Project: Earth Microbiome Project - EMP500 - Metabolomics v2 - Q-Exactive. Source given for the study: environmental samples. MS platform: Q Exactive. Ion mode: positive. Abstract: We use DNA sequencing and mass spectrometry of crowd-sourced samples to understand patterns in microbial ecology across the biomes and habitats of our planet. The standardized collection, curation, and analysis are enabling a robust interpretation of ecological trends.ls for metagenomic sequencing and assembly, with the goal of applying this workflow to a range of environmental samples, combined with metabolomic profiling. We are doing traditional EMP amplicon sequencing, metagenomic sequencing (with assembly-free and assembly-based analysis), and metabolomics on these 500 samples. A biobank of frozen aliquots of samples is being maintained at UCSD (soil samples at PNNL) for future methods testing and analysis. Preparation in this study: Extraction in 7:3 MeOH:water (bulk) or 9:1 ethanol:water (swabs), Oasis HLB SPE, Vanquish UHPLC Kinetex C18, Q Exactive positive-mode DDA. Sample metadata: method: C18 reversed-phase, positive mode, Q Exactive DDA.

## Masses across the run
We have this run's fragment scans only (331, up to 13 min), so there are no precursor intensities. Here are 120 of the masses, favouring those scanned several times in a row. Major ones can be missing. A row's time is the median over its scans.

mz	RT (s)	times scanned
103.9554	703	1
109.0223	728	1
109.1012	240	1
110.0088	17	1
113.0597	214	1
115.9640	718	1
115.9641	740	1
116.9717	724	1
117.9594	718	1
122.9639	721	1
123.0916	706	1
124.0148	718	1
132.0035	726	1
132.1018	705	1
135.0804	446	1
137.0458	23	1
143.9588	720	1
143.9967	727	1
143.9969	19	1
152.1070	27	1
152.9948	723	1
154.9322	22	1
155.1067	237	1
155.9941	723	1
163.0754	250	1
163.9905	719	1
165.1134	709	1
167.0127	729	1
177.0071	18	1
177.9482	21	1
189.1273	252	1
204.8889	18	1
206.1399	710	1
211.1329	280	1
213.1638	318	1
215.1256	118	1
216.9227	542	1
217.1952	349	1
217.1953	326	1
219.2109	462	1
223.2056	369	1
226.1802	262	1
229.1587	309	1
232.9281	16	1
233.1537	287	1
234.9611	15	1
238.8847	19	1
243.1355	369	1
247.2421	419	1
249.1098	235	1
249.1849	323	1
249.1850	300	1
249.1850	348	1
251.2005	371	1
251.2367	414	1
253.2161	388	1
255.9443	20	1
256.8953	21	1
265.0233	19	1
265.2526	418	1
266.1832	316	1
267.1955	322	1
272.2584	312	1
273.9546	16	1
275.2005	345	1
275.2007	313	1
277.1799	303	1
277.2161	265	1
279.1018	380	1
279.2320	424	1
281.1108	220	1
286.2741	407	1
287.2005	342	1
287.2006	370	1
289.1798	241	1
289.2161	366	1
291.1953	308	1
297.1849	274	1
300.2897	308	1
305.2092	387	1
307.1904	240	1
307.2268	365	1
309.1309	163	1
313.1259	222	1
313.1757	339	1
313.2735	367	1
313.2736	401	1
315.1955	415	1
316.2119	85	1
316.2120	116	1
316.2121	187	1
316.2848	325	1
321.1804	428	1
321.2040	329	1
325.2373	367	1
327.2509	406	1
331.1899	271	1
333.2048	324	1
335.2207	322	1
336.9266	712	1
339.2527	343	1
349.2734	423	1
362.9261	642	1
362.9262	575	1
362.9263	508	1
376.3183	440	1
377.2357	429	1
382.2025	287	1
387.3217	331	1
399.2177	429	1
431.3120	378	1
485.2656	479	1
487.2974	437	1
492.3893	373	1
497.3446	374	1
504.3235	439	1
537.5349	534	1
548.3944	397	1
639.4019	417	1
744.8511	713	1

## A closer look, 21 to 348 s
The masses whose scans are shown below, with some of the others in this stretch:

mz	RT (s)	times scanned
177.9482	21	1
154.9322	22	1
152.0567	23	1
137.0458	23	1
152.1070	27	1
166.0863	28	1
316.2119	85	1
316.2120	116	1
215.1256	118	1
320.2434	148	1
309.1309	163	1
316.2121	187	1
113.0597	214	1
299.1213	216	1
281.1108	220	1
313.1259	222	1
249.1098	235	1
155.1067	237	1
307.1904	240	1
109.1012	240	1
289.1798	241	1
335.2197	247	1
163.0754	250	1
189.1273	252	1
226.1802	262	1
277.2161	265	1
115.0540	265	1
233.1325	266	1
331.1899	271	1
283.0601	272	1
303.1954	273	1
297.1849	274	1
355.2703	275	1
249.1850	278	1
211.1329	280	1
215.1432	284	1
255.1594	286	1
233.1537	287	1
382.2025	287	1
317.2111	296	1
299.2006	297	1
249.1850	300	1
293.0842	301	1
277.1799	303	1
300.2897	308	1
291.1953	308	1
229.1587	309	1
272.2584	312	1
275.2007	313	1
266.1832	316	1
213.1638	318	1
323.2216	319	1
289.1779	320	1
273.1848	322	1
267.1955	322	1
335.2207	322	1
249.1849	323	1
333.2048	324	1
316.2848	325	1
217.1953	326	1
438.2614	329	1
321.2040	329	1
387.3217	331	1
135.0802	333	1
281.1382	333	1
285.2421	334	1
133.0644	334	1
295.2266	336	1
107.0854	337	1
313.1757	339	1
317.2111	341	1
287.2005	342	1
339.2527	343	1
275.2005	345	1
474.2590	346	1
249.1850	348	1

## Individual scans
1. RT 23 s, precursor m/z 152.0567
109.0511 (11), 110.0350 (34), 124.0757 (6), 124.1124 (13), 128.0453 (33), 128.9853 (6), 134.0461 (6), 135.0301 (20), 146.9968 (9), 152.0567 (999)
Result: The ion is C5H6N5O+. Confidence 1.00. Likely class: Imidazopyrimidines.
Peak formulas, by exact mass:
- 109.0511 C4H5N4+ loss of HNCO
- 110.0350 C4H4N3O+ loss of CH2N2
- 134.0461 C5H4N5+ loss of H2O
- 135.0301 C5H3N4O+ loss of NH3
- 152.0567 C5H6N5O+ precursor

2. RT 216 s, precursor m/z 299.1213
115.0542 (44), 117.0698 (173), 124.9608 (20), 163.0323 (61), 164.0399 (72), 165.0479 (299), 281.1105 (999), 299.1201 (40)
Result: Tentatively Cc1ccc2nc(SCC(C)(O)c3ccccc3)[nH]c2c1 (C17H18N2OS, [M+H]+). Confidence 0.62.
Peak formulas, by exact mass:
- 115.0542 C9H7+
- 117.0698 C9H9+
- 163.0323 C8H7N2S+
- 165.0479 C8H9N2S+
- 281.1105 C17H17N2S+ loss of H2O
- 299.1201 C17H19N2OS+ precursor
Ranked candidates for C17H18N2OS [M+H]+:
- Cc1ccc2nc(SCC(C)(O)c3ccccc3)[nH]c2c1 0.62
- other 0.38

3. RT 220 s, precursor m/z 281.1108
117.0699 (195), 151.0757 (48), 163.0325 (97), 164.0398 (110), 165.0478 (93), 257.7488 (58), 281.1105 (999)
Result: Appears at about the same time as scan 2, and the two masses fit one molecule, C17H18N2OS, as [M+H]+ there and [M+H-H2O]+ here. So this ion is probably C17H17N2S+.
Peak formulas, by exact mass:
- 117.0699 C9H9+
- 163.0325 C8H7N2S+
- 164.0398 C8H8N2S+•
- 165.0478 C8H9N2S+
- 281.1105 C17H17N2S+ precursor

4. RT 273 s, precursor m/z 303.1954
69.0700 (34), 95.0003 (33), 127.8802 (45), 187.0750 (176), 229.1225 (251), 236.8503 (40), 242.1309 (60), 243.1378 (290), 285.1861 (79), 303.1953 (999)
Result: The ion is C19H27O3+. Confidence 0.99.
Peak formulas, by exact mass:
- 69.0700 C5H9+
- 187.0750 C12H11O2+
- 229.1225 C15H17O2+ loss of C4H10O
- 242.1309 C16H18O2+•
- 243.1378 C16H19O2+ loss of C3H8O
- 303.1953 C19H27O3+ precursor
Ranked candidates for C19H26O3 [M+H]+:
- CC(C)c1cc2c(c(O)c1O)C1CCCC(C)(C)C1C(=O)C2 0.07
- CC(C)C1=CC2=C(C(=O)C1=O)C1(C)CCCC(C)C1C(O)C2 0.05
- Diplopimarane, C=CC1(C)CCc2c3c(c(O)c(O)c2C1O)C(C)(C)CCC3 0.04
- CC(C)c1cc2c(c(O)c1O)C1=C(CC2)C(C)(C)CCC1O (in silico) 0.03
- other 0.81

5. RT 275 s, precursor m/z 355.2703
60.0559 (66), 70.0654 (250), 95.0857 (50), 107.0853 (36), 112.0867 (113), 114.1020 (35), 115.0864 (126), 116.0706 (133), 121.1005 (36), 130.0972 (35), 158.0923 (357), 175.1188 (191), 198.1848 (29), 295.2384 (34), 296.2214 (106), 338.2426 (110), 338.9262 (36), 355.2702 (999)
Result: C18H35N4O3+; most likely C18H34N4O3 as [M+H]+. No structure assigned. Confidence 0.96.
Peak formulas, by exact mass:
- 70.0654 C4H8N+
- 95.0857 C7H11+
- 107.0853 C8H11+
- 112.0867 C5H10N3+
- 114.1020 C5H12N3+
- 115.0864 C5H11N2O+
- 116.0706 C5H10NO2+
- 121.1005 C9H13+
- 130.0972 C5H12N3O+
- 158.0923 C6H12N3O2+
- 175.1188 C6H15N4O2+
- 198.1848 C12H24NO+
- 295.2384 C17H31N2O2+ loss of CH4N2O
- 296.2214 C17H30NO3+ loss of CH5N3
- 355.2702 C18H35N4O3+ precursor

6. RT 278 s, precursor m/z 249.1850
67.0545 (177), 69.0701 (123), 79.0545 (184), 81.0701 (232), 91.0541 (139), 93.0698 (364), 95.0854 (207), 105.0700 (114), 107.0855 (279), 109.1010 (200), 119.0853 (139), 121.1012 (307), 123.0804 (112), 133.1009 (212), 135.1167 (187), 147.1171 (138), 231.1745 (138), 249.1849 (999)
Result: The ion is C16H25O2+. Confidence 1.00.
Peak formulas, by exact mass:
- 67.0545 C5H7+
- 69.0701 C5H9+
- 79.0545 C6H7+
- 81.0701 C6H9+
- 91.0541 C7H7+
- 93.0698 C7H9+
- 95.0854 C7H11+
- 105.0700 C8H9+
- 107.0855 C8H11+
- 109.1010 C8H13+
- 119.0853 C9H11+
- 121.1012 C9H13+
- 123.0804 C8H11O+
- 133.1009 C10H13+
- 135.1167 C10H15+
- 147.1171 C11H15+
- 231.1745 C16H23O+ loss of H2O
- 249.1849 C16H25O2+ precursor

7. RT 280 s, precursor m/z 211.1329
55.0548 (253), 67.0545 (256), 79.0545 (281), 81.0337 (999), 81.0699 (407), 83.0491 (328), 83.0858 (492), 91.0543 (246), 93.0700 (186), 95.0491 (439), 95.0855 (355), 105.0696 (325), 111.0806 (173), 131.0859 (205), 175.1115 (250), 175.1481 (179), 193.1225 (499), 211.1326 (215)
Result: The ion is C12H19O3+. Confidence 1.00.
Peak formulas, by exact mass:
- 55.0548 C4H7+
- 67.0545 C5H7+
- 79.0545 C6H7+
- 81.0337 C5H5O+
- 81.0699 C6H9+
- 83.0491 C5H7O+
- 83.0858 C6H11+
- 91.0543 C7H7+
- 93.0700 C7H9+
- 95.0491 C6H7O+
- 95.0855 C7H11+
- 105.0696 C8H9+
- 111.0806 C7H11O+
- 131.0859 C10H11+
- 175.1115 C12H15O+ loss of 2 H2O
- 193.1225 C12H17O2+ loss of H2O
- 211.1326 C12H19O3+ precursor

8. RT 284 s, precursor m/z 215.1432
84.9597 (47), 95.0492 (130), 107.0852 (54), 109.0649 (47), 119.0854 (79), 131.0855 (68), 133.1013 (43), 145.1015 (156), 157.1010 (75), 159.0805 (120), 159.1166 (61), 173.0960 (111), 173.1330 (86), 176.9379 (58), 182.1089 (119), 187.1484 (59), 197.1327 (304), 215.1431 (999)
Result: The ion is C15H19O+. Confidence 1.00.
Peak formulas, by exact mass:
- 95.0492 C6H7O+
- 107.0852 C8H11+
- 109.0649 C7H9O+
- 119.0854 C9H11+ loss of C6H8O
- 131.0855 C10H11+ loss of C5H8O
- 133.1013 C10H13+ loss of C5H6O
- 145.1015 C11H13+ loss of C4H6O
- 157.1010 C12H13+ loss of C3H6O
- 159.0805 C11H11O+ loss of C4H8
- 159.1166 C12H15+ loss of C3H4O
- 173.0960 C12H13O+ loss of C3H6
- 173.1330 C13H17+ loss of C2H2O
- 182.1089 C14H14+•
- 187.1484 C14H19+ loss of CO
- 197.1327 C15H17+ loss of H2O
- 215.1431 C15H19O+ precursor

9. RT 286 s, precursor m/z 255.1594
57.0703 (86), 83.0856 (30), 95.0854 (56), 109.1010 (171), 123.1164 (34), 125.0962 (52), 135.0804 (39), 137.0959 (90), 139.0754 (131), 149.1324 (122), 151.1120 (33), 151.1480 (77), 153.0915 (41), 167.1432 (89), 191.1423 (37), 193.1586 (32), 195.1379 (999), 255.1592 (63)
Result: C14H23O4+; most likely C14H22O4 as [M+H]+. No structure assigned. Confidence 0.91.
Peak formulas, by exact mass:
- 57.0703 C4H9+
- 95.0854 C7H11+
- 109.1010 C8H13+
- 125.0962 C8H13O+
- 137.0959 C9H13O+
- 139.0754 C8H11O2+
- 149.1324 C11H17+
- 151.1480 C11H19+
- 153.0915 C9H13O2+
- 167.1432 C11H19O+ loss of C3H4O3
- 195.1379 C12H19O2+ loss of C2H4O2
- 255.1592 C14H23O4+ precursor

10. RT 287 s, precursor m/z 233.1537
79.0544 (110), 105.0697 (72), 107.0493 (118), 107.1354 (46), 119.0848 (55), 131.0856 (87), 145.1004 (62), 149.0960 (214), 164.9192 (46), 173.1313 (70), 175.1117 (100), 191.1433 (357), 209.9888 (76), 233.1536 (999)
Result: The ion is C15H21O2+. Confidence 1.00.
Peak formulas, by exact mass:
- 79.0544 C6H7+
- 105.0697 C8H9+
- 107.0493 C7H7O+
- 119.0848 C9H11+
- 131.0856 C10H11+
- 145.1004 C11H13+ loss of C4H8O2
- 149.0960 C10H13O+ loss of C5H8O
- 175.1117 C12H15O+ loss of C3H6O
- 191.1433 C13H19O+ loss of C2H2O
- 233.1536 C15H21O2+ precursor

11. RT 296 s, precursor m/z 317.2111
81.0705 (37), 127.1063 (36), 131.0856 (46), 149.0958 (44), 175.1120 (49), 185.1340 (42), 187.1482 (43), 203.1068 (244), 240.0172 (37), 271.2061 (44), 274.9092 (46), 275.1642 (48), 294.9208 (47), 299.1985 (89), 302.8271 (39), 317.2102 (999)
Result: The ion is C20H29O3+. Confidence 0.99.
Peak formulas, by exact mass:
- 81.0705 C6H9+
- 131.0856 C10H11+
- 149.0958 C10H13O+
- 175.1120 C12H15O+
- 187.1482 C14H19+
- 203.1068 C13H15O2+
- 271.2061 C19H27O+ loss of CH2O2
- 275.1642 C17H23O3+ loss of C3H6
- 317.2102 C20H29O3+ precursor

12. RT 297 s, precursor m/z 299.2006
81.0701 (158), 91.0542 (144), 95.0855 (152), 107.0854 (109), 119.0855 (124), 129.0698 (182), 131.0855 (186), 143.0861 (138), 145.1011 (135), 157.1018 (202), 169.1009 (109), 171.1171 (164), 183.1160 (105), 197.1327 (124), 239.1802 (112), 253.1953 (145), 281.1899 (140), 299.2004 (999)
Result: The ion is C20H27O2+. Confidence 1.00.
Peak formulas, by exact mass:
- 81.0701 C6H9+
- 91.0542 C7H7+
- 95.0855 C7H11+
- 107.0854 C8H11+
- 119.0855 C9H11+
- 129.0698 C10H9+
- 131.0855 C10H11+
- 143.0861 C11H11+
- 145.1011 C11H13+
- 157.1018 C12H13+
- 169.1009 C13H13+
- 171.1171 C13H15+
- 183.1160 C14H15+
- 197.1327 C15H17+
- 239.1802 C18H23+ loss of C2H4O2
- 253.1953 C19H25+ loss of CH2O2
- 281.1899 C20H25O+ loss of H2O
- 299.2004 C20H27O2+ precursor

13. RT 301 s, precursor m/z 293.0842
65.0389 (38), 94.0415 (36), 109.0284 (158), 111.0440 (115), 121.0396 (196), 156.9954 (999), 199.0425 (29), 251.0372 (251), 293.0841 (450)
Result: 4-((4-Isopropoxyphenyl)sulfonyl)phenol, CC(C)Oc1ccc(S(=O)(=O)c2ccc(O)cc2)cc1; C15H16O4S, [M+H]+. No standard was run. Confidence 0.91. Likely class: Benzene and substituted derivatives.
Peak formulas, by exact mass:
- 109.0284 C6H5O2+
- 111.0440 C6H7O2+
- 156.9954 C6H5O3S+ from *S(=O)(=O)c1ccc(O)cc1
- 251.0372 C12H11O4S+ loss of C3H6
- 293.0841 C15H17O4S+ precursor
Ranked candidates for C15H16O4S [M+H]+:
- 4-((4-Isopropoxyphenyl)sulfonyl)phenol, CC(C)Oc1ccc(S(=O)(=O)c2ccc(O)cc2)cc1 0.91
- other 0.09

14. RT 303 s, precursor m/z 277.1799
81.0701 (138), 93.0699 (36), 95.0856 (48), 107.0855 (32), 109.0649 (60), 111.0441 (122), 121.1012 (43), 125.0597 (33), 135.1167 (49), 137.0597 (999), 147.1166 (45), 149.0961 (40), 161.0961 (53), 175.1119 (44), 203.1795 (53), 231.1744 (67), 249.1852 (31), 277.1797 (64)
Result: The ion is C17H25O3+. Confidence 1.00.
Peak formulas, by exact mass:
- 81.0701 C6H9+
- 95.0856 C7H11+
- 109.0649 C7H9O+
- 111.0441 C6H7O2+
- 121.1012 C9H13+
- 135.1167 C10H15+
- 137.0597 C8H9O2+
- 147.1166 C11H15+
- 149.0961 C10H13O+
- 161.0961 C11H13O+
- 175.1119 C12H15O+
- 203.1795 C15H23+ loss of C2H2O3
- 231.1744 C16H23O+ loss of CH2O2
- 277.1797 C17H25O3+ precursor

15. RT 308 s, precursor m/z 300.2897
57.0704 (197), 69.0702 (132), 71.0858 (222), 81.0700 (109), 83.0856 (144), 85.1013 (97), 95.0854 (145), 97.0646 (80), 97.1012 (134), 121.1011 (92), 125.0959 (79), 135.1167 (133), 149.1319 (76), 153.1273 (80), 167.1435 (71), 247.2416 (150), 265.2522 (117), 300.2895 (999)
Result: The ion is C18H38NO2+. Confidence 1.00.
Peak formulas, by exact mass:
- 57.0704 C4H9+
- 69.0702 C5H9+
- 71.0858 C5H11+
- 81.0700 C6H9+
- 83.0856 C6H11+
- 85.1013 C6H13+
- 95.0854 C7H11+
- 97.0646 C6H9O+
- 97.1012 C7H13+
- 121.1011 C9H13+
- 125.0959 C8H13O+
- 135.1167 C10H15+
- 149.1319 C11H17+
- 153.1273 C10H17O+
- 247.2416 C18H31+ loss of 2 H2O + NH3
- 265.2522 C18H33O+ loss of H2O + NH3
- 300.2895 C18H38NO2+ precursor

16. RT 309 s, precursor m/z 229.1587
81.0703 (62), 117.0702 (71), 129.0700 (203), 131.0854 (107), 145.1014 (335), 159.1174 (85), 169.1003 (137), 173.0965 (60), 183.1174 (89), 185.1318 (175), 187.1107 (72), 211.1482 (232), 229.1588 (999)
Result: The ion is C16H21O+. Confidence 1.00.
Peak formulas, by exact mass:
- 81.0703 C6H9+
- 117.0702 C9H9+
- 129.0700 C10H9+
- 131.0854 C10H11+ loss of C6H10O
- 145.1014 C11H13+ loss of C5H8O
- 159.1174 C12H15+ loss of C4H6O
- 169.1003 C13H13+ loss of C3H8O
- 173.0965 C12H13O+ loss of C4H8
- 183.1174 C14H15+ loss of C2H6O
- 185.1318 C14H17+ loss of C2H4O
- 187.1107 C13H15O+ loss of C3H6
- 211.1482 C16H19+ loss of H2O
- 229.1588 C16H21O+ precursor

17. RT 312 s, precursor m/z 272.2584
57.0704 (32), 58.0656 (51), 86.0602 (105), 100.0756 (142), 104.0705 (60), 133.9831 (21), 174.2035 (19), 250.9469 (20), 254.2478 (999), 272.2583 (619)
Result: C16H34NO2+; most likely C16H33NO2 as [M+H]+. No structure assigned. Confidence 0.80.
Peak formulas, by exact mass:
- 58.0656 C3H8N+
- 86.0602 C4H8NO+
- 100.0756 C5H10NO+
- 104.0705 C4H10NO2+
- 254.2478 C16H32NO+ loss of H2O
- 272.2583 C16H34NO2+ precursor
Ranked candidates for C16H33NO2 [M+H]+:
- CCCCCCCCCCCCN1CCOC(O)C1 (in silico) 0.11
- other 0.89

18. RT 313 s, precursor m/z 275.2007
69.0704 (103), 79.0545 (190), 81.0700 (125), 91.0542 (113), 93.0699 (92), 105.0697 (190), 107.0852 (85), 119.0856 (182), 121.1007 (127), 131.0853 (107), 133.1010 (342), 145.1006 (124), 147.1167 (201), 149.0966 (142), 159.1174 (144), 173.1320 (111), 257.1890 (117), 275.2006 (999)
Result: The ion is C18H27O2+. Confidence 1.00.
Peak formulas, by exact mass:
- 69.0704 C5H9+
- 79.0545 C6H7+
- 81.0700 C6H9+
- 91.0542 C7H7+
- 93.0699 C7H9+
- 105.0697 C8H9+
- 107.0852 C8H11+
- 119.0856 C9H11+
- 121.1007 C9H13+
- 131.0853 C10H11+
- 133.1010 C10H13+
- 145.1006 C11H13+
- 147.1167 C11H15+
- 149.0966 C10H13O+
- 159.1174 C12H15+
- 173.1320 C13H17+
- 257.1890 C18H25O+ loss of H2O
- 275.2006 C18H27O2+ precursor

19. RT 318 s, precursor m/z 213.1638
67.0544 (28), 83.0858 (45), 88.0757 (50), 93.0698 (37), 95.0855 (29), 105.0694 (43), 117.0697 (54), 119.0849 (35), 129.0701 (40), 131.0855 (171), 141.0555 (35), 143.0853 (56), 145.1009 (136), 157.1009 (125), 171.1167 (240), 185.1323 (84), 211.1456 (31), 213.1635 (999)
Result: The ion is C16H21+. Confidence 1.00.
Peak formulas, by exact mass:
- 67.0544 C5H7+
- 83.0858 C6H11+
- 93.0698 C7H9+
- 95.0855 C7H11+
- 105.0694 C8H9+
- 117.0697 C9H9+ loss of C7H12
- 119.0849 C9H11+ loss of C7H10
- 129.0701 C10H9+ loss of C6H12
- 131.0855 C10H11+ loss of C6H10
- 143.0853 C11H11+ loss of C5H10
- 145.1009 C11H13+ loss of C5H8
- 157.1009 C12H13+ loss of C4H8
- 171.1167 C13H15+ loss of C3H6
- 185.1323 C14H17+ loss of C2H4
- 213.1635 C16H21+ precursor

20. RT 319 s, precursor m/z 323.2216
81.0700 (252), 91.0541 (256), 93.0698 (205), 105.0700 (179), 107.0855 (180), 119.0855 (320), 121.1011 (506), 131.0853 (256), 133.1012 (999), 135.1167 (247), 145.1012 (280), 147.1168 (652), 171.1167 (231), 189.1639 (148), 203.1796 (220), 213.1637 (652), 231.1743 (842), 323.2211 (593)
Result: The ion is C19H31O4+. Confidence 1.00.
Peak formulas, by exact mass:
- 81.0700 C6H9+
- 91.0541 C7H7+
- 93.0698 C7H9+
- 105.0700 C8H9+
- 107.0855 C8H11+
- 119.0855 C9H11+
- 121.1011 C9H13+
- 131.0853 C10H11+
- 133.1012 C10H13+
- 135.1167 C10H15+
- 145.1012 C11H13+
- 147.1168 C11H15+
- 171.1167 C13H15+
- 189.1639 C14H21+
- 203.1796 C15H23+
- 213.1637 C16H21+
- 231.1743 C16H23O+ loss of C3H8O3
- 323.2211 C19H31O4+ precursor

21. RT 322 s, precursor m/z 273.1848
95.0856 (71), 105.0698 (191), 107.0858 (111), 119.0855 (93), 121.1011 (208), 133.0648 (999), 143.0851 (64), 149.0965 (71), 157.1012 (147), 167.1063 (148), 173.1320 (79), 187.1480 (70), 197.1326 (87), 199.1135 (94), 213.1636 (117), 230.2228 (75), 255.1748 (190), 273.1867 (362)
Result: The ion is C18H25O2+. Confidence 1.00.
Peak formulas, by exact mass:
- 95.0856 C7H11+
- 105.0698 C8H9+
- 107.0858 C8H11+
- 119.0855 C9H11+
- 121.1011 C9H13+
- 133.0648 C9H9O+
- 143.0851 C11H11+
- 149.0965 C10H13O+
- 157.1012 C12H13+
- 167.1063 C10H15O2+
- 173.1320 C13H17+
- 187.1480 C14H19+ loss of C4H6O2
- 197.1326 C15H17+ loss of C3H8O2
- 213.1636 C16H21+ loss of C2H4O2
- 255.1748 C18H23O+ loss of H2O
- 273.1867 C18H25O2+ precursor

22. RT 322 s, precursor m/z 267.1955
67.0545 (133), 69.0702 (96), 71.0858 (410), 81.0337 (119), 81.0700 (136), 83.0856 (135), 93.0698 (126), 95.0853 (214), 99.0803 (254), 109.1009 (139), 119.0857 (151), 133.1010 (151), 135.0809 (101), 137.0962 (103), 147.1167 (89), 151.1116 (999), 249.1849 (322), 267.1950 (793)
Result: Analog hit: FA 18:3;O | [M+H]+ | delta -28.0313 | -C2H4. That gives C16H26O3 ([M+H]+). Most simply C2H4 fewer (chain two carbons shorter), position undetermined. The formula is firmer than the structure.
Peak formulas, by exact mass:
- 67.0545 C5H7+
- 69.0702 C5H9+
- 71.0858 C5H11+
- 81.0337 C5H5O+
- 81.0700 C6H9+
- 83.0856 C6H11+
- 93.0698 C7H9+
- 95.0853 C7H11+
- 99.0803 C6H11O+
- 109.1009 C8H13+
- 119.0857 C9H11+
- 133.1010 C10H13+
- 135.0809 C9H11O+
- 137.0962 C9H13O+
- 147.1167 C11H15+
- 151.1116 C10H15O+
- 249.1849 C16H25O2+ loss of H2O
- 267.1950 C16H27O3+ precursor

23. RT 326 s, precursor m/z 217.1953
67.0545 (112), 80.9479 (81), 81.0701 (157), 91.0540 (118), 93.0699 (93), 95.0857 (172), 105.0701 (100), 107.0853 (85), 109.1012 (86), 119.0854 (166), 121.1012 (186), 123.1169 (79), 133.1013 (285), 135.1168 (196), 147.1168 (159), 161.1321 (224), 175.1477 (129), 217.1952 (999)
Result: The ion is C16H25+. Confidence 1.00.
Peak formulas, by exact mass:
- 67.0545 C5H7+
- 81.0701 C6H9+
- 91.0540 C7H7+
- 93.0699 C7H9+
- 95.0857 C7H11+
- 105.0701 C8H9+
- 107.0853 C8H11+
- 109.1012 C8H13+
- 119.0854 C9H11+ loss of C7H14
- 121.1012 C9H13+ loss of C7H12
- 123.1169 C9H15+ loss of C7H10
- 133.1013 C10H13+ loss of C6H12
- 135.1168 C10H15+ loss of C6H10
- 147.1168 C11H15+ loss of C5H10
- 161.1321 C12H17+ loss of C4H8
- 175.1477 C13H19+ loss of C3H6
- 217.1952 C16H25+ precursor

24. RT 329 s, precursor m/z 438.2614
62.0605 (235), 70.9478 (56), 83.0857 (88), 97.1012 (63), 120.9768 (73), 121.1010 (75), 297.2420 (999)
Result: LPE 15:1, C20H40NO7P, [M+H]+; lysophosphatidylethanolamine by its class-specific fragments.
Peak formulas, by exact mass:
- 62.0605 C2H8NO+
- 83.0857 C6H11+
- 97.1012 C7H13+
- 121.1010 C9H13+
- 297.2420 C18H33O3+

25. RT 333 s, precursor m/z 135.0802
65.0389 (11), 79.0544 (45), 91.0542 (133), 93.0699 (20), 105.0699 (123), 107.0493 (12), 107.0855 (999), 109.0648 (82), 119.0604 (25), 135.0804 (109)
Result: C9H11O+; most likely C9H10O as [M+H]+. No structure assigned. Confidence 0.88. Likely class: Benzene and substituted derivatives.
Peak formulas, by exact mass:
- 79.0544 C6H7+ loss of C3H4O
- 91.0542 C7H7+ loss of C2H4O
- 105.0699 C8H9+ loss of CH2O
- 107.0855 C8H11+ loss of CO
- 109.0648 C7H9O+ loss of C2H2
- 135.0804 C9H11O+ precursor
Ranked candidates for C9H10O [M+H]+:
- 3,4-Dimethylbenzaldehyde, Cc1ccc(C=O)cc1C 0.15
- 2,4-Dimethylbenzaldehyde, Cc1ccc(C=O)c(C)c1 0.07
- 3,5-Dimethylbenzaldehyde, Cc1cc(C)cc(C=O)c1 0.04
- other 0.74

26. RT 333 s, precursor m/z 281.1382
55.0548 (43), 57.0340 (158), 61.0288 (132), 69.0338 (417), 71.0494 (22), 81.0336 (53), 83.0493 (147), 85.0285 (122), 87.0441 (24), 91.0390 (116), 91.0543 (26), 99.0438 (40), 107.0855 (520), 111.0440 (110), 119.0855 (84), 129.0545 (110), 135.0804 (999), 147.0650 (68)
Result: The ion is C15H21O5+. Confidence 1.00.
Peak formulas, by exact mass:
- 55.0548 C4H7+
- 57.0340 C3H5O+
- 61.0288 C2H5O2+
- 69.0338 C4H5O+
- 81.0336 C5H5O+
- 83.0493 C5H7O+
- 85.0285 C4H5O2+
- 91.0390 C3H7O3+
- 107.0855 C8H11+
- 111.0440 C6H7O2+
- 119.0855 C9H11+
- 129.0545 C6H9O3+
- 135.0804 C9H11O+
- 147.0650 C6H11O4+
Ranked candidates for C15H22O6 [M+H-H2O]+:
- Cc1ccc(C2OC(CO)C(O)C(C(O)CO)O2)cc1C 0.27
- Cc1ccc(C2OCC(O)C(C(O)C(O)CO)O2)cc1C 0.09
- Cc1ccc(C2OCC(O)C(C(O)C(O)CO)O2)c(C)c1 0.07
- other 0.57

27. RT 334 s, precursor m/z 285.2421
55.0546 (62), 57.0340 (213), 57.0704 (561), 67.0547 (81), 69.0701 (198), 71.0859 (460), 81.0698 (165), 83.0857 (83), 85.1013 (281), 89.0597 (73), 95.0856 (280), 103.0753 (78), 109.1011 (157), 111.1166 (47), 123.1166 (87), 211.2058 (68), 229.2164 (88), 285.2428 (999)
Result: Lipid MG 14:0 (C17H34O4, [M+H-H2O]+), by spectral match. Branching and the place of the chain on the backbone are not determined.
Peak formulas, by exact mass:
- 55.0546 C4H7+
- 57.0340 C3H5O+
- 57.0704 C4H9+
- 67.0547 C5H7+
- 69.0701 C5H9+
- 71.0859 C5H11+
- 81.0698 C6H9+
- 83.0857 C6H11+
- 85.1013 C6H13+
- 95.0856 C7H11+
- 103.0753 C5H11O2+
- 109.1011 C8H13+
- 111.1166 C8H15+
- 123.1166 C9H15+
- 211.2058 C14H27O+ loss of C3H6O2
- 229.2164 C14H29O2+ loss of C3H4O
- 285.2428 C17H33O3+ precursor

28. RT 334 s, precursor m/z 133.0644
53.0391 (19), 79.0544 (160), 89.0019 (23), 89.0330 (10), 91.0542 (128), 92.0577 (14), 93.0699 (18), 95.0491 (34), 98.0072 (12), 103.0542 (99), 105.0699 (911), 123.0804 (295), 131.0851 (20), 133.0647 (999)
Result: The ion is C9H9O+. Confidence 1.00. Likely class: Benzene and substituted derivatives.
Peak formulas, by exact mass:
- 79.0544 C6H7+ loss of C3H2O
- 91.0542 C7H7+ loss of C2H2O
- 103.0542 C8H7+ loss of CH2O
- 105.0699 C8H9+ loss of CO
- 133.0647 C9H9O+ precursor

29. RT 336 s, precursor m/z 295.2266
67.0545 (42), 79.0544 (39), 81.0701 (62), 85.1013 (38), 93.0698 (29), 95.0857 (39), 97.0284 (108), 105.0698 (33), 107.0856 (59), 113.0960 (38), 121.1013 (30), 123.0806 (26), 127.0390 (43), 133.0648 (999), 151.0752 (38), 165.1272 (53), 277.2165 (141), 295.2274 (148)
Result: The ion is C18H31O3+. Confidence 1.00.
Peak formulas, by exact mass:
- 67.0545 C5H7+
- 81.0701 C6H9+
- 97.0284 C5H5O2+
- 107.0856 C8H11+
- 127.0390 C6H7O3+
- 133.0648 C9H9O+
- 165.1272 C11H17O+
- 277.2165 C18H29O2+ loss of H2O
- 295.2274 C18H31O3+ precursor

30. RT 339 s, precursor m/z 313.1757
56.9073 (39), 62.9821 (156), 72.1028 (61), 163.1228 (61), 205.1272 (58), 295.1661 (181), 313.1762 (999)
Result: Losses from the precursor: H2O to 295.1661. Low-mass fragments fit 163.1228 C10H15N2+.

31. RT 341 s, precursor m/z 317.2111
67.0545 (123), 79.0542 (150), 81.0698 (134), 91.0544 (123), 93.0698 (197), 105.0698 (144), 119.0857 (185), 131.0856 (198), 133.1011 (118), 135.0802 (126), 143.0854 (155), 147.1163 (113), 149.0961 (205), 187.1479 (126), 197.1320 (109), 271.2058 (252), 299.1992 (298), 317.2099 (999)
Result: The ion is C20H29O3+. Confidence 1.00.
Peak formulas, by exact mass:
- 67.0545 C5H7+
- 79.0542 C6H7+
- 81.0698 C6H9+
- 91.0544 C7H7+
- 93.0698 C7H9+
- 105.0698 C8H9+
- 119.0857 C9H11+
- 131.0856 C10H11+
- 133.1011 C10H13+
- 135.0802 C9H11O+
- 143.0854 C11H11+
- 147.1163 C11H15+
- 149.0961 C10H13O+
- 187.1479 C14H19+
- 197.1320 C15H17+
- 271.2058 C19H27O+ loss of CH2O2
- 317.2099 C20H29O3+ precursor

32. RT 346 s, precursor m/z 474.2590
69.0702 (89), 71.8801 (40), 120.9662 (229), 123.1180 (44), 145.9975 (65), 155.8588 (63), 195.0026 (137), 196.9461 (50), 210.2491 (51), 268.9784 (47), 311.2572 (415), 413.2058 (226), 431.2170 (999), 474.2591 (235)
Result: Tentatively the lipid LPE 16:1 (C21H42NO7P, [M+Na]+). Confidence 0.51.
Peak formulas, by exact mass:
- 69.0702 C5H9+
- 145.9975 C2H6NNaO3P+
- 195.0026 C3H9NaO6P+
- 311.2572 C19H35O3+
- 413.2058 C19H35NaO6P+ loss of C2H7NO
- 431.2170 C19H37NaO7P+ loss of C2H5N
- 474.2591 C21H42NNaO7P+ precursor

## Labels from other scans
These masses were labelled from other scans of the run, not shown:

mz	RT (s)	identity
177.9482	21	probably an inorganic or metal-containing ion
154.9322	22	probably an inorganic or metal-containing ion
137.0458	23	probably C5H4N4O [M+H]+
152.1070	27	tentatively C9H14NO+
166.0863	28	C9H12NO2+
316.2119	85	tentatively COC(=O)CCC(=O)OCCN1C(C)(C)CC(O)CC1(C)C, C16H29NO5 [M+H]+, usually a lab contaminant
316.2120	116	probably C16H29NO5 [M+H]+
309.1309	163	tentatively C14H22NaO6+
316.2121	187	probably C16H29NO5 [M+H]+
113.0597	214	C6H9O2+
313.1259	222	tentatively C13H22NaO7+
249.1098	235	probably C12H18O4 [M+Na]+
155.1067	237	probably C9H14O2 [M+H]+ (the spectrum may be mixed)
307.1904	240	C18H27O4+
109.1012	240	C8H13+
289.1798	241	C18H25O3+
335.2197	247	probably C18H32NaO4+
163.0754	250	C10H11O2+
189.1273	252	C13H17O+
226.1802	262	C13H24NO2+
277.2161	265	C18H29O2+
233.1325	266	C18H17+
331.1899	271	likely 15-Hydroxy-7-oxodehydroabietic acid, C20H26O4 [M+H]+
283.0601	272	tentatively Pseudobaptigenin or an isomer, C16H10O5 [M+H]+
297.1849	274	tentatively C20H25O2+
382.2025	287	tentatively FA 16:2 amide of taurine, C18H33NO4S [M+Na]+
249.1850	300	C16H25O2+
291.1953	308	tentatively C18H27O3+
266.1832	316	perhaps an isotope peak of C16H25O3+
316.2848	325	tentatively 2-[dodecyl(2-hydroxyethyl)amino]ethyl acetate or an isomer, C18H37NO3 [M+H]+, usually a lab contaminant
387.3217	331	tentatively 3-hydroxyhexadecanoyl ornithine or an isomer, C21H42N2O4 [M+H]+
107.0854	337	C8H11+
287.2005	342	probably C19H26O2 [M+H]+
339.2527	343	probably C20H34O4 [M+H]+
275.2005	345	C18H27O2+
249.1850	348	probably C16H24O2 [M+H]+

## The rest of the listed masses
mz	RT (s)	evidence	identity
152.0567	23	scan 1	C5H6N5O+
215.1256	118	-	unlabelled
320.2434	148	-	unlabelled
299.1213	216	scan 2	tentatively Cc1ccc2nc(SCC(C)(O)c3ccccc3)[nH]c2c1, C17H18N2OS [M+H]+
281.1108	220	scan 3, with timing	probably [M+H-H2O]+ of the molecule that gives 299.1213 (tentatively Cc1ccc2nc(SCC(C)(O)c3ccccc3)[nH]c2c1)
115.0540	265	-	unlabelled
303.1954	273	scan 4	C19H27O3+
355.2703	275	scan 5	probably C18H34N4O3 [M+H]+
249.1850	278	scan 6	C16H25O2+
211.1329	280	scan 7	C12H19O3+
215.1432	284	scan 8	C15H19O+
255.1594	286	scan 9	probably C14H22O4 [M+H]+
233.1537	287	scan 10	C15H21O2+
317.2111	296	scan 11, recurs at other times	C20H29O3+ (perhaps background, or a peak's tail)
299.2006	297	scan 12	C20H27O2+
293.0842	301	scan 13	4-((4-Isopropoxyphenyl)sulfonyl)phenol, C15H16O4S [M+H]+, usually a lab contaminant
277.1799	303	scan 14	C17H25O3+
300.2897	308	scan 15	C18H38NO2+
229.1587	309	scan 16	C16H21O+
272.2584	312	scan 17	probably C16H33NO2 [M+H]+
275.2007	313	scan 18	C18H27O2+
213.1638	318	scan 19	C16H21+
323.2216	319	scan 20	C19H31O4+
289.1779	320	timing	probably [M+Na]+ of the molecule that gives 267.1955 (C16H26O3)
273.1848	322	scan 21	C18H25O2+
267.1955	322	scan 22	probably C16H26O3 [M+H]+
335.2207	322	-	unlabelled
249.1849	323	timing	probably [M+H-H2O]+ of the molecule that gives 267.1955 (C16H26O3)
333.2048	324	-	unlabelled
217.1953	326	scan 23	C16H25+
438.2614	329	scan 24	LPE 15:1, C20H40NO7P [M+H]+
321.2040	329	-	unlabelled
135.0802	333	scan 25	probably C9H10O [M+H]+
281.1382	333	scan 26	C15H21O5+
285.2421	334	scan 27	putatively MG 14:0, C17H34O4 [M+H-H2O]+
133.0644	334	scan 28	C9H9O+
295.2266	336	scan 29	C18H31O3+
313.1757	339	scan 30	unlabelled
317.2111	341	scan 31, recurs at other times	C20H29O3+ (perhaps background, or a peak's tail)
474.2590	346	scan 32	tentatively LPE 16:1, C21H42NO7P [M+Na]+

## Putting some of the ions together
- At 216 s, 2 masses probably come from one molecule, tentatively Cc1ccc2nc(SCC(C)(O)c3ccccc3)[nH]c2c1 (C17H18N2OS): 299.1213 [M+H]+ and 281.1108 [M+H-H2O]+.
- At 322 s, 3 masses probably come from one molecule, C16H26O3: 267.1955 [M+H]+, 289.1779 [M+Na]+ and 249.1849 [M+H-H2O]+.